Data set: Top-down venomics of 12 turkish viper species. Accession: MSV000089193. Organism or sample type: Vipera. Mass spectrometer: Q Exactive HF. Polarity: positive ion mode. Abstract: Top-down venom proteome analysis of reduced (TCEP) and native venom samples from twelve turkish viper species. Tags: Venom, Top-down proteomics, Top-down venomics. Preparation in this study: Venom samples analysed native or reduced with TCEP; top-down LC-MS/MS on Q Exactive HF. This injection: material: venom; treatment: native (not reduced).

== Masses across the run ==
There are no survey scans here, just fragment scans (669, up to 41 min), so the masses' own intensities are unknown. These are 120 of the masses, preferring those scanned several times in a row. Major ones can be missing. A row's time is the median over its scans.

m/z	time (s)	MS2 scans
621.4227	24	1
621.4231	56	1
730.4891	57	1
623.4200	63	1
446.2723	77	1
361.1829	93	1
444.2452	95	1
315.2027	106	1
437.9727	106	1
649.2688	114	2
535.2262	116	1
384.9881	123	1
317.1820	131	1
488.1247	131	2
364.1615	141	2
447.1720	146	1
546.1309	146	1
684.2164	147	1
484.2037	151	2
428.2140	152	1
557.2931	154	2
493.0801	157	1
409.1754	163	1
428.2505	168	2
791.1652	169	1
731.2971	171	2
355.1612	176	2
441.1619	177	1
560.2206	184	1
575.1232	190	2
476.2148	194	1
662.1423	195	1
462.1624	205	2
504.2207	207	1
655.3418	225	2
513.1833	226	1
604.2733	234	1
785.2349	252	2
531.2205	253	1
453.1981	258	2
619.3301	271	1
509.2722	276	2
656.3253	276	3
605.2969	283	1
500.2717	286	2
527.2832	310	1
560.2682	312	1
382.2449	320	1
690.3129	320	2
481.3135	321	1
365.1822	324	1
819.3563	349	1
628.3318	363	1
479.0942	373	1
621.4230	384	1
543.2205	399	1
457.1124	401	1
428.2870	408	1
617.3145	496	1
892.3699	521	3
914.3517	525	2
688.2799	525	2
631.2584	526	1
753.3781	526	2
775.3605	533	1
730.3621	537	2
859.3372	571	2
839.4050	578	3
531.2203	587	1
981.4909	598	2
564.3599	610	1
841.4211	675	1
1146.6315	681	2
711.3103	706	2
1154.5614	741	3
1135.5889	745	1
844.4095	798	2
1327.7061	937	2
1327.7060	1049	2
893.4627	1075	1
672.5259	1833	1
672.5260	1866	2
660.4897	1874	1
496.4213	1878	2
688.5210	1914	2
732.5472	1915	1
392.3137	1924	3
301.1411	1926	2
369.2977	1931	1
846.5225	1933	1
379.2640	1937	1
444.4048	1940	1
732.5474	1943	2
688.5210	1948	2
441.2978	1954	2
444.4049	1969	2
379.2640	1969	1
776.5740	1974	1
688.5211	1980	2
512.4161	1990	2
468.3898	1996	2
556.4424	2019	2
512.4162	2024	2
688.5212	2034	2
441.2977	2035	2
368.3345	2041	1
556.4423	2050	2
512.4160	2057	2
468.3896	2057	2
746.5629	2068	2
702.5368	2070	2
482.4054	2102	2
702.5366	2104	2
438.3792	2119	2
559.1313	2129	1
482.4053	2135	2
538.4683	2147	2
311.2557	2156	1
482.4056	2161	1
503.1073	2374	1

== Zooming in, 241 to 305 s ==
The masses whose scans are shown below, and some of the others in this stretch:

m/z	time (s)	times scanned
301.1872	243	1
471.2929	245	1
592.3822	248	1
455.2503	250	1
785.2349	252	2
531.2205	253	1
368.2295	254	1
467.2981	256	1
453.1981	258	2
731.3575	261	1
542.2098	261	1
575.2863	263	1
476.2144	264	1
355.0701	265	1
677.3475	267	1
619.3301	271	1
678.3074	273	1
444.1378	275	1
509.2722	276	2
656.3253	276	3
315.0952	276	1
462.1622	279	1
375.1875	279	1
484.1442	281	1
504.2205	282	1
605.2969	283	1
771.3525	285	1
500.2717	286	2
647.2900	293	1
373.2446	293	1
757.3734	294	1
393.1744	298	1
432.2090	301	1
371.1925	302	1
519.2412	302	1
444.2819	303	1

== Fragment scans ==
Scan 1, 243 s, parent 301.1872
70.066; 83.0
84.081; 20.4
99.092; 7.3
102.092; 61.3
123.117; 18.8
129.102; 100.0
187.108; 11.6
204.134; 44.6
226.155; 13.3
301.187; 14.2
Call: Ion C13H25N4O4+, likely [M+H]+ of C13H24N4O4; structure open. Confidence 0.72.
Assigned peaks:
- 301.187 C13H25N4O4+ (precursor)
- 226.155 C11H20N3O2+ (loss of C2H5NO2)
- 204.134 C8H18N3O3+ (loss of C5H7NO)
- 187.108 C8H15N2O3+
- 129.102 C6H13N2O+
- 123.117 C9H15+
- 102.092 C5H12NO+
- 99.092 C5H11N2+
- 84.081 C5H10N+
- 70.066 C4H8N+
Chance of each structure for C13H24N4O4 [M+H]+:
- Pro-Lys-Gly, NCCCCC(NC(=O)C1CCCN1)C(=O)NCC(=O)O: 9%
- Pro-Gly-Lys, NCCCCC(NC(=O)CNC(=O)C1CCCN1)C(=O)O: 6%
- glycylprolyllysine, NCCCCC(NC(=O)C1CCCN1C(=O)CN)C(=O)O: 4%
- CC(N)C(=O)N1CCCC1C(=O)NC(CCCN)C(=O)O (in silico): 3%
- other: 78%

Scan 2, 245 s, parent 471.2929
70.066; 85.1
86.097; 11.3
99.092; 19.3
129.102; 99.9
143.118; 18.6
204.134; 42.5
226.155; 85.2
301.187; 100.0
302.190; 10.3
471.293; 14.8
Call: Small ions: 143.118 C7H15N2O+, 129.102 C6H13N2O+, 99.092 C5H11N2+, 86.097 C5H12N+, 70.066 C4H8N+. Often a marker: 70.066 (proline immonium); isomers are possible. No formula scored well. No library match.

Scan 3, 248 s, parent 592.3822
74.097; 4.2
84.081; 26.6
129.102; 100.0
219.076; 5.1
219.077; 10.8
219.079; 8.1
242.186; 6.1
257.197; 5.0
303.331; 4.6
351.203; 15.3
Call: Ion C29H50N7O6+, likely [M+H]+ of C29H49N7O6; structure open. Confidence 0.72. Likely class: Polypeptides.
Assigned peaks:
- 351.203 C17H27N4O4+
- 257.197 C12H25N4O2+
- 242.186 C12H24N3O2+
- 219.077 C11H11N2O3+
- 129.102 C6H13N2O+
- 84.081 C5H10N+
- 74.097 C4H12N+

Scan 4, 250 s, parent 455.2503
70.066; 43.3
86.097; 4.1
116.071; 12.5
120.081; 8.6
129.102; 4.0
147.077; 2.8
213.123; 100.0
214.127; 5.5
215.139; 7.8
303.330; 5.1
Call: Ion C21H35N4O7+, likely [M+H]+ of C21H34N4O7; structure open. Confidence 1.00. Likely class: Polypeptides.
Assigned peaks:
- 215.139 C10H19N2O3+
- 213.123 C10H17N2O3+
- 120.081 C8H10N+
- 116.071 C5H10NO2+
- 86.097 C5H12N+
- 70.066 C4H8N+

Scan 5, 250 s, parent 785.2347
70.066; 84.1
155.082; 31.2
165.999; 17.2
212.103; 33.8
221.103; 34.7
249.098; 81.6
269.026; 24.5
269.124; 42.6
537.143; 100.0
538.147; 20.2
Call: Small ions: 155.082 C7H11N2O2+, 70.066 C4H8N+. Often a marker: 70.066 (proline immonium); isomers are possible. No formula scored well. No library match.

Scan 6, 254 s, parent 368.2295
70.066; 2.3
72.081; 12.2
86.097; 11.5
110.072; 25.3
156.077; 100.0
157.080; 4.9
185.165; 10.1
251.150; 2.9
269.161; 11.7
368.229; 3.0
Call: Ion C17H30N5O4+, likely [M+H]+ of C17H29N5O4; structure open. Confidence 0.96. Likely class: Polypeptides.
Assigned peaks:
- 368.229 C17H30N5O4+ (precursor)
- 269.161 C12H21N4O3+ (loss of C5H9NO)
- 185.165 C10H21N2O+
- 156.077 C6H10N3O2+
- 110.072 C5H8N3+
- 86.097 C5H12N+
- 72.081 C4H10N+

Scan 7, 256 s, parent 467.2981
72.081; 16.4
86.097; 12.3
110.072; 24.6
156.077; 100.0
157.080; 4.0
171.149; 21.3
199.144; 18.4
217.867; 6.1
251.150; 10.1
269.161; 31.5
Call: Ion formula probably C22H39N6O5+. Confidence 0.63.
Assigned peaks:
- 269.161 C12H21N4O3+
- 251.150 C12H19N4O2+
- 199.144 C10H19N2O2+
- 171.149 C9H19N2O+
- 156.077 C6H10N3O2+
- 110.072 C5H8N3+
- 86.097 C5H12N+
- 72.081 C4H10N+
Chance of each structure for C22H38N6O5 [M+H]+:
- CCC(C)C(NC(=O)C(NC(=O)C(N)C(C)C)C(C)C)C(=O)NC(Cc1cnc[nH]1)C(=O)O (in silico): 8%
- CC(C)CC(NC(=O)C(NC(=O)C(N)C(C)C)C(C)C)C(=O)NC(Cc1cnc[nH]1)C(=O)O (in silico): 4%
- other: 88%

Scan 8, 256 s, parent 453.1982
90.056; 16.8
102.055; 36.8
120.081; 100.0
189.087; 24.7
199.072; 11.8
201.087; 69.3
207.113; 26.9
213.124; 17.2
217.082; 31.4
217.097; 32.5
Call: Ion C20H29N4O8+, likely [M+H]+ of C20H28N4O8; structure open. Confidence 1.00.
Assigned peaks:
- 217.097 C12H13N2O2+
- 217.082 C8H13N2O5+
- 213.124 C10H17N2O3+
- 207.113 C11H15N2O2+
- 201.087 C8H13N2O4+
- 199.072 C8H11N2O4+
- 189.087 C7H13N2O4+
- 120.081 C8H10N+
- 102.055 C4H8NO2+
- 90.056 C3H8NO2+
Chance of each structure for C20H28N4O8 [M+H]+:
- CC(NC(=O)C(CCC(=O)O)NC(=O)C(CO)NC(=O)C(N)Cc1ccccc1)C(=O)O (in silico): 15%
- other: 85%

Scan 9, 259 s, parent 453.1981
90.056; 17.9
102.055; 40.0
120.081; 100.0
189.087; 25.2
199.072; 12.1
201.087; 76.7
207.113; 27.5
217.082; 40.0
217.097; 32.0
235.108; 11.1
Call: Ion C20H29N4O8+, likely [M+H]+ of C20H28N4O8; structure open. Confidence 1.00.
Assigned peaks:
- 235.108 C12H15N2O3+
- 217.097 C12H13N2O2+
- 217.082 C8H13N2O5+
- 207.113 C11H15N2O2+
- 201.087 C8H13N2O4+
- 199.072 C8H11N2O4+
- 189.087 C7H13N2O4+
- 120.081 C8H10N+
- 102.055 C4H8NO2+
- 90.056 C3H8NO2+
Chance of each structure for C20H28N4O8 [M+H]+:
- CC(NC(=O)C(CCC(=O)O)NC(=O)C(CO)NC(=O)C(N)Cc1ccccc1)C(=O)O (in silico): 15%
- other: 85%

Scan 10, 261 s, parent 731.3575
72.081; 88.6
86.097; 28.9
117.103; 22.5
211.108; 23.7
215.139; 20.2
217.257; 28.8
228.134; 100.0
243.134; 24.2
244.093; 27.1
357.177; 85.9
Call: Small ions: 117.103 C5H13N2O+, 86.097 C5H12N+, 72.081 C4H10N+. Often a marker: 86.097 (leucine or isoleucine immonium); isomers are possible. No formula scored well. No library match.

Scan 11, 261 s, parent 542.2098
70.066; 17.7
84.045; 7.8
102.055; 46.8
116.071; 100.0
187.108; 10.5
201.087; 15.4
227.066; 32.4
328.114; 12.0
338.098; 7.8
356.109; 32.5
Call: Small ions: 116.071 C5H10NO2+, 102.055 C4H8NO2+, 84.045 C4H6NO+, 70.066 C4H8N+. Often a marker: 70.066 (proline immonium); isomers are possible. No formula scored well. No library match.

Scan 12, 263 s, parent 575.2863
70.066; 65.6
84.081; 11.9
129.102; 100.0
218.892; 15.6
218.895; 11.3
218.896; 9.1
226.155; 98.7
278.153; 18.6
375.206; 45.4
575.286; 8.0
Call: Ion formula probably C24H43N6O8S+. Confidence 0.63.
Assigned peaks:
- 575.286 C24H43N6O8S+ (precursor)
- 375.206 C16H31N4O4S+
- 278.153 C11H24N3O3S+
- 226.155 C11H20N3O2+
- 129.102 C6H13N2O+
- 84.081 C5H10N+
- 70.066 C4H8N+

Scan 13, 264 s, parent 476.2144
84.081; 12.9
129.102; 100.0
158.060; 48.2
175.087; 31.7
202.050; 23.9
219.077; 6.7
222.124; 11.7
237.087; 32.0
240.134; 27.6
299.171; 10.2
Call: Ion C22H30N5O7+, likely [M+H]+ of C22H29N5O7; structure open. Confidence 0.72.
Assigned peaks:
- 299.171 C13H23N4O4+
- 240.134 C11H18N3O3+
- 237.087 C11H13N2O4+
- 222.124 C11H16N3O2+
- 219.077 C11H11N2O3+
- 202.050 C11H8NO3+
- 175.087 C10H11N2O+
- 158.060 C10H8NO+
- 129.102 C6H13N2O+
- 84.081 C5H10N+
Chance of each structure for C22H29N5O7 [M+H]+:
- NCCCCC(NC(=O)C1CCC(=O)N1)C(=O)NC(CC1(O)C(=O)Nc2ccccc21)C(=O)O (in silico): 19%
- other: 81%

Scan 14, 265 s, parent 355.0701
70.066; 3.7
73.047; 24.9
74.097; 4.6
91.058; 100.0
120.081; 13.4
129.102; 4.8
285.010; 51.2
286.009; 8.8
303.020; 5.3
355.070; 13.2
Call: Likely siloxane background ion. Confidence 0.95.

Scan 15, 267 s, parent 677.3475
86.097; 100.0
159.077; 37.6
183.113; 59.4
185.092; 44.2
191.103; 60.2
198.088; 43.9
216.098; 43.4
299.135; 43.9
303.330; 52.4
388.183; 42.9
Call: Small ions: 159.077 C6H11N2O3+, 86.097 C5H12N+. Often a marker: 86.097 (leucine or isoleucine immonium); isomers are possible. No formula scored well. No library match.

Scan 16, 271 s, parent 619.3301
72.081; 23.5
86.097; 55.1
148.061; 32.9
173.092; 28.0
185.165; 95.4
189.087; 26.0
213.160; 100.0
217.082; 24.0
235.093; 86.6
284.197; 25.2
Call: Ion C26H47N6O11+, likely [M+H]+ of C26H46N6O11; structure open. Confidence 0.99. Likely class: Polypeptides.
Assigned peaks:
- 284.197 C14H26N3O3+
- 235.093 C8H15N2O6+
- 217.082 C8H13N2O5+
- 213.160 C11H21N2O2+
- 189.087 C7H13N2O4+
- 185.165 C10H21N2O+
- 173.092 C7H13N2O3+
- 148.061 C5H10NO4+
- 86.097 C5H12N+
- 72.081 C4H10N+

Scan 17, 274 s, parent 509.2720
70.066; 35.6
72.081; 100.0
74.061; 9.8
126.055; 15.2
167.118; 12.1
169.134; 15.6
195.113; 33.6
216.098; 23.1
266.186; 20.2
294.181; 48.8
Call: Ion C23H37N6O7+, likely [M+H]+ of C23H36N6O7; structure open. Confidence 0.99. Likely class: Carboxylic acids and derivatives.
Assigned peaks:
- 294.181 C15H24N3O3+
- 266.186 C14H24N3O2+
- 216.098 C8H14N3O4+
- 195.113 C10H15N2O2+
- 169.134 C9H17N2O+
- 167.118 C9H15N2O+
- 126.055 C6H8NO2+
- 74.061 C3H8NO+
- 72.081 C4H10N+
- 70.066 C4H8N+

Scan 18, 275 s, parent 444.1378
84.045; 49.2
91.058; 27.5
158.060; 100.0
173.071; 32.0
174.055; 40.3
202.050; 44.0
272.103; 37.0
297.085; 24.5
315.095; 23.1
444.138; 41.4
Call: Mass differences fit C5H7NO3 to 315.095. Small ions: 84.045 C4H6NO+. Often a marker: 84.045 (glutamate or glutamine fragment); isomers are possible. Candidate ion formulas, none certain: C19H23N3NaO8+, score 0.22. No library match.

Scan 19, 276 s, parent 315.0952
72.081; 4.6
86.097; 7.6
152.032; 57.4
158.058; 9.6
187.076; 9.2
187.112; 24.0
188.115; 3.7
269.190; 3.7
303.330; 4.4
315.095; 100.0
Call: Small ions: 86.097 C5H12N+, 72.081 C4H10N+. Candidate ion formulas, none certain: C14H16N2NaO5+, score 0.14. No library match.

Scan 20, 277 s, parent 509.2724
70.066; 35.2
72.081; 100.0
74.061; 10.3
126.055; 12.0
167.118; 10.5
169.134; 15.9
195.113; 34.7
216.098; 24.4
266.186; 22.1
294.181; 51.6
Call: Ion C23H37N6O7+, likely [M+H]+ of C23H36N6O7; structure open. Confidence 0.99. Likely class: Carboxylic acids and derivatives.
Assigned peaks:
- 294.181 C15H24N3O3+
- 266.186 C14H24N3O2+
- 216.098 C8H14N3O4+
- 195.113 C10H15N2O2+
- 169.134 C9H17N2O+
- 167.118 C9H15N2O+
- 126.055 C6H8NO2+
- 74.061 C3H8NO+
- 72.081 C4H10N+
- 70.066 C4H8N+

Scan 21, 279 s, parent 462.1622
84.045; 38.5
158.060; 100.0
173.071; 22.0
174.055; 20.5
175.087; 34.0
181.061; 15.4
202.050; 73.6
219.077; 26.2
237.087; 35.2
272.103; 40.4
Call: Small ions: 84.045 C4H6NO+. Often a marker: 84.045 (glutamate or glutamine fragment); isomers are possible. No formula scored well. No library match.

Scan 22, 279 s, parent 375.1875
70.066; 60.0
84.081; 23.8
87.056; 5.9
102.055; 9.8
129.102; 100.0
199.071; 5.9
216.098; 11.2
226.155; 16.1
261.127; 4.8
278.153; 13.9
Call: Ion formula probably C15H27N4O7+. Confidence 0.58.
Assigned peaks:
- 226.155 C11H20N3O2+
- 216.098 C8H14N3O4+
- 199.071 C8H11N2O4+
- 129.102 C6H13N2O+
- 102.055 C4H8NO2+
- 87.056 C3H7N2O+
- 84.081 C5H10N+
- 70.066 C4H8N+

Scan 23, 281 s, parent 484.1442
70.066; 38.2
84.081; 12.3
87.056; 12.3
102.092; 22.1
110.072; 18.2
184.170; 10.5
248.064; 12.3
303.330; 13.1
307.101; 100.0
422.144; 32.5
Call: Small ions: 110.072 C5H8N3+, 102.092 C5H12NO+, 87.056 C3H7N2O+, 84.081 C5H10N+, 70.066 C4H8N+. Often a marker: 110.072 (histidine immonium), 70.066 (proline immonium); isomers are possible. No formula scored well. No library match.

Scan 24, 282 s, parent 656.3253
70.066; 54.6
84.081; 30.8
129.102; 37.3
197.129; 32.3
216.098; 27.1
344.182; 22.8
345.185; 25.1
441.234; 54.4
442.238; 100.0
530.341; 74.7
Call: Ion formula probably C28H46N7O11+. The call may need more than this one scan. Confidence 0.67.
Assigned peaks:
- 344.182 C15H26N3O6+
- 216.098 C8H14N3O4+
- 197.129 C10H17N2O2+
- 129.102 C6H13N2O+
- 84.081 C5H10N+
- 70.066 C4H8N+

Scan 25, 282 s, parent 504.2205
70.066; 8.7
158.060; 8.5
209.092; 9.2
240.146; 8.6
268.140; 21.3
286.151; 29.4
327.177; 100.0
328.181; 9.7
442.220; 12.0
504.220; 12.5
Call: Small ions: 70.066 C4H8N+. No formula scored well. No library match.

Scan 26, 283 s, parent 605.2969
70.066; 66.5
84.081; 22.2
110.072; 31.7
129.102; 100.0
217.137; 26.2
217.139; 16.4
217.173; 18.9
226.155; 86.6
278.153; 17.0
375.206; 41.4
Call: Small ions: 129.102 C6H13N2O+, 110.072 C5H8N3+, 84.081 C5H10N+, 70.066 C4H8N+. Often a marker: 110.072 (histidine immonium), 84.081 (lysine or pipecolate immonium), 70.066 (proline immonium); isomers are possible. Candidate ion formulas, none certain: C25H45N6O9S+, score 0.11. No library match.

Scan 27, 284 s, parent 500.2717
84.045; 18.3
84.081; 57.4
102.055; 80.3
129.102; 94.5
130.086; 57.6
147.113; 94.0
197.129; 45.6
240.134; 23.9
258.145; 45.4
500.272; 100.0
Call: Ion C22H38N5O8+, likely [M+H]+ of C22H37N5O8; structure open. Confidence 0.98. Likely class: Polypeptides.
Assigned peaks:
- 500.272 C22H38N5O8+ (precursor)
- 258.145 C11H20N3O4+
- 240.134 C11H18N3O3+
- 197.129 C10H17N2O2+
- 147.113 C6H15N2O2+
- 130.086 C6H12NO2+
- 129.102 C6H13N2O+
- 102.055 C4H8NO2+
- 84.081 C5H10N+
- 84.045 C4H6NO+

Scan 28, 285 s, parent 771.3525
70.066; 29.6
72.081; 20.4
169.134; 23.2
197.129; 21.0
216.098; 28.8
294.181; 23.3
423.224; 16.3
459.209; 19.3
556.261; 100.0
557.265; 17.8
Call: Small ions: 169.134 C9H17N2O+, 72.081 C4H10N+, 70.066 C4H8N+. Often a marker: 70.066 (proline immonium); isomers are possible. No formula scored well. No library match.

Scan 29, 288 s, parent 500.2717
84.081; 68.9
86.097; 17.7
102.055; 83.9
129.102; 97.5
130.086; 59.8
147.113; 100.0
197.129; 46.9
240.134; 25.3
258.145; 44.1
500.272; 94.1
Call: Ion C22H38N5O8+, likely [M+H]+ of C22H37N5O8; structure open. Confidence 0.98. Likely class: Polypeptides.
Assigned peaks:
- 500.272 C22H38N5O8+ (precursor)
- 258.145 C11H20N3O4+
- 240.134 C11H18N3O3+
- 197.129 C10H17N2O2+
- 147.113 C6H15N2O2+
- 130.086 C6H12NO2+
- 129.102 C6H13N2O+
- 102.055 C4H8NO2+
- 86.097 C5H12N+
- 84.081 C5H10N+

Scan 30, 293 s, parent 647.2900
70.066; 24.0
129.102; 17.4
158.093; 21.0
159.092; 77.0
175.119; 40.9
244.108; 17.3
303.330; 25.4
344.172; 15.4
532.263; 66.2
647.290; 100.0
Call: Ion formula probably C27H39N10O9+. Confidence 0.58. Likely class: Polypeptides.
Assigned peaks:
- 647.290 C27H39N10O9+ (precursor)
- 532.263 C23H34N9O6+
- 244.108 C13H14N3O2+
- 175.119 C6H15N4O2+
- 159.092 C10H11N2+
- 158.093 C6H12N3O2+
- 129.102 C6H13N2O+
- 70.066 C4H8N+

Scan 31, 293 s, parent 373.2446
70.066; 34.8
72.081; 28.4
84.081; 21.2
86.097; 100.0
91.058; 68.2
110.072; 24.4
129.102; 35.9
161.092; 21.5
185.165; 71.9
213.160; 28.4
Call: Ion C17H33N4O5+, likely [M+H]+ of C17H32N4O5; structure open. Confidence 0.99.
Assigned peaks:
- 213.160 C11H21N2O2+
- 185.165 C10H21N2O+
- 161.092 C6H13N2O3+
- 129.102 C6H13N2O+
- 110.072 C5H8N3+
- 86.097 C5H12N+
- 84.081 C5H10N+
- 72.081 C4H10N+
- 70.066 C4H8N+

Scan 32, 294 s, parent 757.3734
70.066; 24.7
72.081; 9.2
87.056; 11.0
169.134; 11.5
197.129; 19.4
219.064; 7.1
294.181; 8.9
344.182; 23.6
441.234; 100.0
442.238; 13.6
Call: Small ions: 169.134 C9H17N2O+, 87.056 C3H7N2O+, 72.081 C4H10N+, 70.066 C4H8N+. Often a marker: 70.066 (proline immonium); isomers are possible. No formula scored well. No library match.

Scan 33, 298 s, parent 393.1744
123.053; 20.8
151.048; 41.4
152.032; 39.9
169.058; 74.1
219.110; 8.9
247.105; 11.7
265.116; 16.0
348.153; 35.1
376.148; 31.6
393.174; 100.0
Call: Ion C16H26N4NaO6+, likely [M+Na]+ of C16H26N4O6; structure open. Confidence 0.96.
Assigned peaks:
- 393.174 C16H26N4NaO6+ (precursor)
- 376.148 C16H23N3NaO6+ (loss of NH3)
- 348.153 C15H23N3NaO5+ (loss of CH3NO)
- 265.116 C11H18N2NaO4+
- 247.105 C11H16N2NaO3+
- 219.110 C10H16N2NaO2+
- 169.058 C5H10N2NaO3+
- 152.032 C5H7NNaO3+
- 151.048 C5H8N2NaO2+
- 123.053 C4H8N2NaO+

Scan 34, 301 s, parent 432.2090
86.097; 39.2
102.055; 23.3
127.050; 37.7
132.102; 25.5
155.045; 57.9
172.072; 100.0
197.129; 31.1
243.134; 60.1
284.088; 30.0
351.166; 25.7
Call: Ion formula probably C17H30N5O8+. Confidence 0.86.
Assigned peaks:
- 351.166 C16H23N4O5+
- 284.088 C11H14N3O6+
- 243.134 C11H19N2O4+
- 197.129 C10H17N2O2+
- 172.072 C6H10N3O3+
- 155.045 C6H7N2O3+
- 132.102 C6H14NO2+
- 127.050 C5H7N2O2+
- 102.055 C4H8NO2+
- 86.097 C5H12N+

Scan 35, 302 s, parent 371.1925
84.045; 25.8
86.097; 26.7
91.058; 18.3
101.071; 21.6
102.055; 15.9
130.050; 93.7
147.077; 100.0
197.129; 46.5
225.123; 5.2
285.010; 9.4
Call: Comes out with scan 33, and together they fit one molecule, C16H26N4O6, as [M+Na]+ there and [M+H]+ here. That would make the ion C16H27N4O6+.
Assigned peaks:
- 225.123 C11H17N2O3+
- 197.129 C10H17N2O2+
- 147.077 C5H11N2O3+
- 130.050 C5H8NO3+
- 102.055 C4H8NO2+
- 101.071 C4H9N2O+
- 86.097 C5H12N+
- 84.045 C4H6NO+
Chance of each structure for C16H26N4O6 [M+H]+:
- CC(C)CC(NC(=O)C1CCC(=O)N1)C(=O)NC(CCC(N)=O)C(=O)O (in silico): 7%
- CCC(C)C(NC(=O)C1CCC(=O)N1)C(=O)NC(CCC(N)=O)C(=O)O (in silico): 5%
- other: 88%

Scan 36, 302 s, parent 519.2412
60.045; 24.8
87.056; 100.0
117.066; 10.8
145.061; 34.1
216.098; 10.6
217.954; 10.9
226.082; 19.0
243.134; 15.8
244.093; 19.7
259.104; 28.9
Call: Ion C20H35N6O10+, likely [M+H]+ of C20H34N6O10; structure open. Confidence 0.92.
Assigned peaks:
- 244.093 C9H14N3O5+
- 243.134 C11H19N2O4+
- 226.082 C9H12N3O4+
- 216.098 C8H14N3O4+
- 145.061 C5H9N2O3+
- 117.066 C4H9N2O2+
- 87.056 C3H7N2O+
- 60.045 C2H6NO+

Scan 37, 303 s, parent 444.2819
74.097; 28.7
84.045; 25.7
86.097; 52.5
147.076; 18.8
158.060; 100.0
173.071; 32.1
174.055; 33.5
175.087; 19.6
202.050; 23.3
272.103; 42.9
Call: Small ions: 147.076 C5H11N2O3+, 86.097 C5H12N+, 84.045 C4H6NO+, 74.097 C4H12N+. Often a marker: 86.097 (leucine or isoleucine immonium), 84.045 (glutamate or glutamine fragment); isomers are possible. No formula scored well. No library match.

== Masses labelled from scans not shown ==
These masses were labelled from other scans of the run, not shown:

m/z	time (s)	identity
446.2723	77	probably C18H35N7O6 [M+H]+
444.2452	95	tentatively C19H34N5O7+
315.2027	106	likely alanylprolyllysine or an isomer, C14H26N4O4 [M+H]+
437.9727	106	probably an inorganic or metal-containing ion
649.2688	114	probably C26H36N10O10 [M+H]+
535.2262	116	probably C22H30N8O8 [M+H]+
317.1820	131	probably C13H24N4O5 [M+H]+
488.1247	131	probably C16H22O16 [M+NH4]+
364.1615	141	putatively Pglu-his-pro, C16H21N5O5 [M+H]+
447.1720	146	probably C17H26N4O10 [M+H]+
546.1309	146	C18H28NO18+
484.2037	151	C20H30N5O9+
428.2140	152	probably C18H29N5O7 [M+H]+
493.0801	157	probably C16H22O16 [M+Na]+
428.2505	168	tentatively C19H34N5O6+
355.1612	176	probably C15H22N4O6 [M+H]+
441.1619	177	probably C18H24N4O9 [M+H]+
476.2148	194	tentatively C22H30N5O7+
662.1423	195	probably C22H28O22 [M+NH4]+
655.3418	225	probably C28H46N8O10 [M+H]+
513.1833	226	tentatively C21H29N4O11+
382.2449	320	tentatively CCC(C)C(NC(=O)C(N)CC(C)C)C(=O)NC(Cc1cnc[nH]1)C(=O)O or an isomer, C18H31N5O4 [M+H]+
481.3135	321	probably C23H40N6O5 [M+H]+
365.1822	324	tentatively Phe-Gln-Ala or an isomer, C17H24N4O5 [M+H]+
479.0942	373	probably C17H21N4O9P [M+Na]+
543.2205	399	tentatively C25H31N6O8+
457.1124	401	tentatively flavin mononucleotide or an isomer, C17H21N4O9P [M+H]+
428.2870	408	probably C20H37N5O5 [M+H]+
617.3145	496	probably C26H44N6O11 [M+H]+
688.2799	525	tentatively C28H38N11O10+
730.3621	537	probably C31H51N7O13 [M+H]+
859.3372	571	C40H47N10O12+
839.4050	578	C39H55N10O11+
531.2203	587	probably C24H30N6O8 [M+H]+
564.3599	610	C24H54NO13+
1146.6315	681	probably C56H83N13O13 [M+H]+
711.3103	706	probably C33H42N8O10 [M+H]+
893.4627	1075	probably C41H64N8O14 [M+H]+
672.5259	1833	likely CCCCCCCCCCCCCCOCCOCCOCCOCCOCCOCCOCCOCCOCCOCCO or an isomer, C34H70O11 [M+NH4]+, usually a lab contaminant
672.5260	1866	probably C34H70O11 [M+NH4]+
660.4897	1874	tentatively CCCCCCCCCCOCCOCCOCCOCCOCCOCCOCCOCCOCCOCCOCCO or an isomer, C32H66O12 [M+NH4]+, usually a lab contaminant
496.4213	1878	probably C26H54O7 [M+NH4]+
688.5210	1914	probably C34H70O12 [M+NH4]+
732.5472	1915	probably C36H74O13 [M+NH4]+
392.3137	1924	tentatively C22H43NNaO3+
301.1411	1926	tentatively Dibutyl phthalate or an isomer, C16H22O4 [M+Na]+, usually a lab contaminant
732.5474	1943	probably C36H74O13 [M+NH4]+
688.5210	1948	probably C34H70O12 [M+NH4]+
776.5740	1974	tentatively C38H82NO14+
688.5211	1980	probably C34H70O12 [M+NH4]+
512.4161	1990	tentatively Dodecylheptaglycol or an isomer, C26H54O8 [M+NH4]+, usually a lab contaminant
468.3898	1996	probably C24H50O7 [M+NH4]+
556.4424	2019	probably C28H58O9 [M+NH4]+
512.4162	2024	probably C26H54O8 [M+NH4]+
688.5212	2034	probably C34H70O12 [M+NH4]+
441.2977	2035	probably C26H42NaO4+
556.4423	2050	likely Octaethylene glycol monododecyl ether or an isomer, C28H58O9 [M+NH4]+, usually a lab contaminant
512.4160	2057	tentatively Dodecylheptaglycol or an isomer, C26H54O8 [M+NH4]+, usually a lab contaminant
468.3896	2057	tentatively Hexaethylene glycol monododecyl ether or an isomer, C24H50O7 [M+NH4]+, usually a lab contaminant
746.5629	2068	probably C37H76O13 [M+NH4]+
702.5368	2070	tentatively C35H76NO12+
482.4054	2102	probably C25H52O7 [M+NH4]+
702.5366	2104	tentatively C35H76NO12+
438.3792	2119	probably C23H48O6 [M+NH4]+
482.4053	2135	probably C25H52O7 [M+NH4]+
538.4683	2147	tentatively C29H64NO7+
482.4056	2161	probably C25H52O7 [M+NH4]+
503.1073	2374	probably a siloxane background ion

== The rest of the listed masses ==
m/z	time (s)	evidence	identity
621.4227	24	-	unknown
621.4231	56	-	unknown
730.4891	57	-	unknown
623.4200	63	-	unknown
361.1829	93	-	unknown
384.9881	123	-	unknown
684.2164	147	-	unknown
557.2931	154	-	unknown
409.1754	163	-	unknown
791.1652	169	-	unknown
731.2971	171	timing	probably [2M+Na]+ of the molecule that gives 355.1612 (C15H22N4O6)
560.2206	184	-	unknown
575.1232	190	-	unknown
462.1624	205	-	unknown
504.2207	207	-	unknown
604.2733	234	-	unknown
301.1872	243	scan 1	probably C13H24N4O4 [M+H]+
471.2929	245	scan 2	unknown
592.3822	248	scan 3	probably C29H49N7O6 [M+H]+
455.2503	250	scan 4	probably C21H34N4O7 [M+H]+
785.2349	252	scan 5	unknown
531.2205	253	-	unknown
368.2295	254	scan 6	probably C17H29N5O4 [M+H]+
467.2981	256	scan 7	tentatively C22H39N6O5+
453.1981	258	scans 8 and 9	probably C20H28N4O8 [M+H]+
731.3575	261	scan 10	unknown
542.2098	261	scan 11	unknown
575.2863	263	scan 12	tentatively C24H43N6O8S+
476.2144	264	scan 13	probably C22H29N5O7 [M+H]+
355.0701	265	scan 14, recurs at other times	probably a siloxane background ion (perhaps background, or a peak's tail)
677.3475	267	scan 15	unknown
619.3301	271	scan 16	probably C26H46N6O11 [M+H]+
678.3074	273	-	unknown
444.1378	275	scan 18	unknown
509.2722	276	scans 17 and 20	probably C23H36N6O7 [M+H]+
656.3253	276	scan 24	tentatively C28H46N7O11+
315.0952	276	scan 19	unknown
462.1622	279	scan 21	unknown
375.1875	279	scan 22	tentatively C15H27N4O7+
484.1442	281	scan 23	unknown
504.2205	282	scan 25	unknown
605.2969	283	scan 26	unknown
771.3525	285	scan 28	unknown
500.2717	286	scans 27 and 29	probably C22H37N5O8 [M+H]+
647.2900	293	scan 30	tentatively C27H39N10O9+
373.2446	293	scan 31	probably C17H32N4O5 [M+H]+
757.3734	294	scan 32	unknown
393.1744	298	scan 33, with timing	probably [M+Na]+ of the molecule that gives 371.1925 (C16H26N4O6)
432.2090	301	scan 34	tentatively C17H30N5O8+
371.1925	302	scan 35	probably C16H26N4O6 [M+H]+
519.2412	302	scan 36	probably C20H34N6O10 [M+H]+
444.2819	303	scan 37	unknown
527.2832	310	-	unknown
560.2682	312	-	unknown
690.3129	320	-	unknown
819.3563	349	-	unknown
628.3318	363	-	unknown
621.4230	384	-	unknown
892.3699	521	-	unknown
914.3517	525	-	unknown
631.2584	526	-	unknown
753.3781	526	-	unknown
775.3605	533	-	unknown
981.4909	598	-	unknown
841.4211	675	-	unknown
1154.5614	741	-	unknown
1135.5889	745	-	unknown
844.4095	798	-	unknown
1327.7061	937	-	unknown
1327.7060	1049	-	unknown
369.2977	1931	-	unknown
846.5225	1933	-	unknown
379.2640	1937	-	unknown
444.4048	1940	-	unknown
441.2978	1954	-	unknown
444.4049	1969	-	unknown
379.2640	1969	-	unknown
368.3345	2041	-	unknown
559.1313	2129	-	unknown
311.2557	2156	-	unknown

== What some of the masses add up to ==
- At 176 s, 2 masses probably come from one molecule, C15H22N4O6: 355.1612 [M+H]+ and 731.2971 [2M+Na]+.
- At 302 s, 2 masses probably come from one molecule, C16H26N4O6: 371.1925 [M+H]+ and 393.1744 [M+Na]+.